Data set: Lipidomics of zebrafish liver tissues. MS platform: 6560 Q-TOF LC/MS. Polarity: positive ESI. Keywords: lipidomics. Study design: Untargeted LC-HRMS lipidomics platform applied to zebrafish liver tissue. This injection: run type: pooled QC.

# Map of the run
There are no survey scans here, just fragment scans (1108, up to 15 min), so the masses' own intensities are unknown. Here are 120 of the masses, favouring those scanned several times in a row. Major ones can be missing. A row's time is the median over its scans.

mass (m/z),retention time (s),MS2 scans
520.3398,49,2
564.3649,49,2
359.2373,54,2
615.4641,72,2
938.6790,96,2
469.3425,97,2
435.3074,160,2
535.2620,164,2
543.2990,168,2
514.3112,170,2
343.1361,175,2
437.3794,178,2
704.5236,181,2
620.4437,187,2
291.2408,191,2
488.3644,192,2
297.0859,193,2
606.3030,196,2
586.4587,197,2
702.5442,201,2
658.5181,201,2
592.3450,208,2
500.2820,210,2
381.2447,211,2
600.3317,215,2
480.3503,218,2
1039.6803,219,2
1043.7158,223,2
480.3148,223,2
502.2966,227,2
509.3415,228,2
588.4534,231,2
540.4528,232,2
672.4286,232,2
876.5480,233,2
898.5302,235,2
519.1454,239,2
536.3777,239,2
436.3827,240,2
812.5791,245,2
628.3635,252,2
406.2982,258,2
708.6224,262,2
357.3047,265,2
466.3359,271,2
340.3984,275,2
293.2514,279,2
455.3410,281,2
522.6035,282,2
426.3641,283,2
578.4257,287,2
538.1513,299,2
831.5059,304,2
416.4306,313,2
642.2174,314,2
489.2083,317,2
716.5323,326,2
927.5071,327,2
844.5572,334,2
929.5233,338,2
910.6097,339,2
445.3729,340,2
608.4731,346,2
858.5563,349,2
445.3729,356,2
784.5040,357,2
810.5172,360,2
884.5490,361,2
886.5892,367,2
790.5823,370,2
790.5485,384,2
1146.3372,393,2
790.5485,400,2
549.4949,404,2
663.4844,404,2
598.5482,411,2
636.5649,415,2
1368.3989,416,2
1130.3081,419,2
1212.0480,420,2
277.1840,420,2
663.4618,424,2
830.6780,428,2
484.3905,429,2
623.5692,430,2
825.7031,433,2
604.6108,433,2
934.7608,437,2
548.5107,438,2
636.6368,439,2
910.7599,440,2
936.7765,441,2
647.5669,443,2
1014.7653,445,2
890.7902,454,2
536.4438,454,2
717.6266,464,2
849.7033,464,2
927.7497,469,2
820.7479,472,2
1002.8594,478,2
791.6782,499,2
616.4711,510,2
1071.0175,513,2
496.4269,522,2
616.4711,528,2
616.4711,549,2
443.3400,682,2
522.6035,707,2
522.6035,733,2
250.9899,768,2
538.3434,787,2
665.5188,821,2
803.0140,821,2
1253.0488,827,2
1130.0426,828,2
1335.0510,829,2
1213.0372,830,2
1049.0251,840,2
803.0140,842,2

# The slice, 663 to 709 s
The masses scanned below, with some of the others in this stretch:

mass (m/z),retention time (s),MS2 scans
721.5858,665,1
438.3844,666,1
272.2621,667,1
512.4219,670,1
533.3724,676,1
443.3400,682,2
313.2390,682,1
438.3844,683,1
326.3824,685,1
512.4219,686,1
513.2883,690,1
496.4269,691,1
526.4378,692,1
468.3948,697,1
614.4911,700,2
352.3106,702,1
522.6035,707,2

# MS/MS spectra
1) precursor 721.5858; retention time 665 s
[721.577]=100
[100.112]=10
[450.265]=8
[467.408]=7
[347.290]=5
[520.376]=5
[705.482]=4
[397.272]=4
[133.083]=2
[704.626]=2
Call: Tentative composition C42H82NaO5S+. This ion alone may not settle the call.

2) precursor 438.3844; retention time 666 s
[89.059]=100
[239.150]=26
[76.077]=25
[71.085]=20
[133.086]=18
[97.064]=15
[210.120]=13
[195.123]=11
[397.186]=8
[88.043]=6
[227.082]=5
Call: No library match. No formula scored well. Low-mass fragments fit 89.059 C4H9O2+, 71.085 C5H11+. Commonly read as 89.059 (polyethylene glycol unit), though other structures fit.

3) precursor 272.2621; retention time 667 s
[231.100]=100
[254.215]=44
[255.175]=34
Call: Tentative composition C16H34NO2+. A better scan would help confirm this.

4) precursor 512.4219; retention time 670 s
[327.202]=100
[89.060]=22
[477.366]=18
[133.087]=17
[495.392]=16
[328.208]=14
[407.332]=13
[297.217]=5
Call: Likely formula C26H54O8 ([M+NH4]+, ion C26H58NO8+). Class: Organooxygen compounds.
Chance of each structure for C26H54O8 [M+NH4]+:
Dodecylheptaglycol, CCCCCCCCCCCCOCCOCCOCCOCCOCCOCCOCCO (0.17)
CCCCCCCCCCC(C)OCCOCCOCCOCCOCCOCCOCCO (in silico) (0.07)
CCCCCCCC(CCCC)OCCOCCOCCOCCOCCOCCOCCO (0.06)
none of these (0.70)
Fragment ions:
89.060 = C4H9O2+
327.202 = C14H31O8+
495.392 = C26H55O8+ (loss of NH3)

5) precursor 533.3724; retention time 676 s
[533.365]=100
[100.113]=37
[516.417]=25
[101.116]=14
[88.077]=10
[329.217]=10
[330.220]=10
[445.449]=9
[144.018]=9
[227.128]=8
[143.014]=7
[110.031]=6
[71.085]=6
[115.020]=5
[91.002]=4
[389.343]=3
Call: Tentative composition C26H54NaO9+. This ion alone may not settle the call.

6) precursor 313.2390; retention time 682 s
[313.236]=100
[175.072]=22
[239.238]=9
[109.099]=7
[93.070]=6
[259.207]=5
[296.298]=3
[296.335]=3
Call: Likely formula C18H32O4 ([M+H]+, ion C18H33O4+).

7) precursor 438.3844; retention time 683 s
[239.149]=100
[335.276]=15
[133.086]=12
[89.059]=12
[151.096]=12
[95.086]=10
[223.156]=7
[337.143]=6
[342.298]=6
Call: Likely formula C23H48O6 ([M+NH4]+, ion C23H52NO6+). Class: Organooxygen compounds.
Chance of each structure for C23H48O6 [M+NH4]+:
CCCCCCCCCCCC(C)OCCOCCOCCOCCOCCO (in silico) (0.14)
2-[2-[2-[2-(2-tridecoxyethoxy)ethoxy]ethoxy]ethoxy]ethanol, CCCCCCCCCCCCCOCCOCCOCCOCCOCCO (0.10)
none of these (0.76)
Fragment ions:
95.086 = C7H11+
151.096 = C6H15O4+
239.149 = C10H23O6+
342.298 = C20H40NO3+

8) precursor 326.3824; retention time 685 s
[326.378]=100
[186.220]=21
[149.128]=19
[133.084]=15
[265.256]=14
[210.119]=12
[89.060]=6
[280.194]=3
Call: Tentative composition C22H48N+.

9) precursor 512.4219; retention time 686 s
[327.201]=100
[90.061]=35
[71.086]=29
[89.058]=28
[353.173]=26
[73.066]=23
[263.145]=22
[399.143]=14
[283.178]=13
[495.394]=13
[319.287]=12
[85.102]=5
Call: Tentative composition C26H58NO8+. A better scan would help confirm this.

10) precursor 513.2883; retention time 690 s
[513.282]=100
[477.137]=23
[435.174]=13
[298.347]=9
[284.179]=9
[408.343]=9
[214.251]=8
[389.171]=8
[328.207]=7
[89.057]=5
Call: Tentative composition C28H42NaO7+. This ion alone may not settle the call.

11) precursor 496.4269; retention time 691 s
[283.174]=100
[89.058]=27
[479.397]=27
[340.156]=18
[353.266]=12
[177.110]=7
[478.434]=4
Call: [M+NH4]+ of C26H54O7; a weak lead is 3,6,9,12,15,18-Hexaoxadotriacontan-1-ol, CCCCCCCCCCCCCCOCCOCCOCCOCCOCCOCCO or something close to it. A better scan would help confirm this.
Fragment ions:
283.174 = C12H27O7+
479.397 = C26H55O7+ (loss of NH3)

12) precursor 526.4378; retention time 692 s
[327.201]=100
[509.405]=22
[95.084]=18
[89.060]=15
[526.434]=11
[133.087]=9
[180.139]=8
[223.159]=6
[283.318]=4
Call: Likely formula C27H56O8 ([M+NH4]+, ion C27H60NO8+). Class: Organooxygen compounds.
Fragment ions:
180.139 = C11H18NO+
327.201 = C14H31O8+
509.405 = C27H57O8+ (loss of NH3)
526.434 = C27H60NO8+ precursor

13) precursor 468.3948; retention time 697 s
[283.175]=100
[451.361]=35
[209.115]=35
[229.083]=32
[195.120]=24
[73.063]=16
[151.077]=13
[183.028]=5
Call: Likely Hexaethylene glycol monododecyl ether, CCCCCCCCCCCCOCCOCCOCCOCCOCCOCCO or a close isomer (C24H50O7, [M+NH4]+).
Fragment ions:
283.175 = C12H27O7+
451.361 = C24H51O7+ (loss of NH3)

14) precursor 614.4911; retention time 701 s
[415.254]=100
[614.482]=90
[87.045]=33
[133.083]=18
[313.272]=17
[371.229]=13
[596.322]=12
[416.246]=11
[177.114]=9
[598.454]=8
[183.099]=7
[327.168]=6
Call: Tentative composition C31H68NO10+.
Chance of each structure for C31H64O10 [M+NH4]+:
CCCCCCCCCCCCCOCCOCCOCCOCCOCCOCCOCCOCCOCCO (0.20)
none of these (0.80)
Fragment ions:
87.045 = C4H7O2+
313.272 = C19H37O3+
371.229 = C16H35O9+
415.254 = C18H39O10+
416.246 = C17H38NO10+
598.454 = C30H64NO10+ (loss of CH4)
614.482 = C31H68NO10+ precursor

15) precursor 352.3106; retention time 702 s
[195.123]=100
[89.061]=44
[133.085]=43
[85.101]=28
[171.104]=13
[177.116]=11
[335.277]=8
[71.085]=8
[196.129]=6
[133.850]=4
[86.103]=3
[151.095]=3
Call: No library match. No formula scored well. Low-mass fragments fit 89.061 C4H9O2+, 85.101 C6H13+, 71.085 C5H11+. Commonly read as 89.061 (polyethylene glycol unit), though other structures fit.

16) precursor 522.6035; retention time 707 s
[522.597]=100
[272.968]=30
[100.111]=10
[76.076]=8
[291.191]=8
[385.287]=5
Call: Tentative composition C36H76N+.

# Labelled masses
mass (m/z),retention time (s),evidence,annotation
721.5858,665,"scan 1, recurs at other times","tentatively C42H82NaO5S+ (perhaps background, or a peak's tail)"
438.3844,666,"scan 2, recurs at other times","unassigned (perhaps background, or a peak's tail)"
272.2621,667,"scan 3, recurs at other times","tentatively C16H34NO2+ (perhaps background, or a peak's tail)"
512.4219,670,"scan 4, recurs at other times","probably C26H54O8 [M+NH4]+ (perhaps background, or a peak's tail)"
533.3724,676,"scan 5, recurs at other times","tentatively C26H54NaO9+ (perhaps background, or a peak's tail)"
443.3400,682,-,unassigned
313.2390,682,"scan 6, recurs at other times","probably C18H32O4 [M+H]+ (perhaps background, or a peak's tail)"
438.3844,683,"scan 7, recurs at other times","probably C23H48O6 [M+NH4]+ (perhaps background, or a peak's tail)"
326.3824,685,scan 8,tentatively C22H48N+
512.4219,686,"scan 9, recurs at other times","tentatively C26H58NO8+ (perhaps background, or a peak's tail)"
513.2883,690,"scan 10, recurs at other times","tentatively C28H42NaO7+ (perhaps background, or a peak's tail)"
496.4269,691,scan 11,"tentatively 3,6,9,12,15,18-Hexaoxadotriacontan-1-ol or an isomer, C26H54O7 [M+NH4]+, usually a lab contaminant"
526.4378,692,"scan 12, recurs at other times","probably C27H56O8 [M+NH4]+ (perhaps background, or a peak's tail)"
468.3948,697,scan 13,"likely Hexaethylene glycol monododecyl ether or an isomer, C24H50O7 [M+NH4]+, usually a lab contaminant"
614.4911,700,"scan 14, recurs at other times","tentatively C31H68NO10+ (perhaps background, or a peak's tail)"
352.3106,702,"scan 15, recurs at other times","unassigned (perhaps background, or a peak's tail)"
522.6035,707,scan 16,tentatively C36H76N+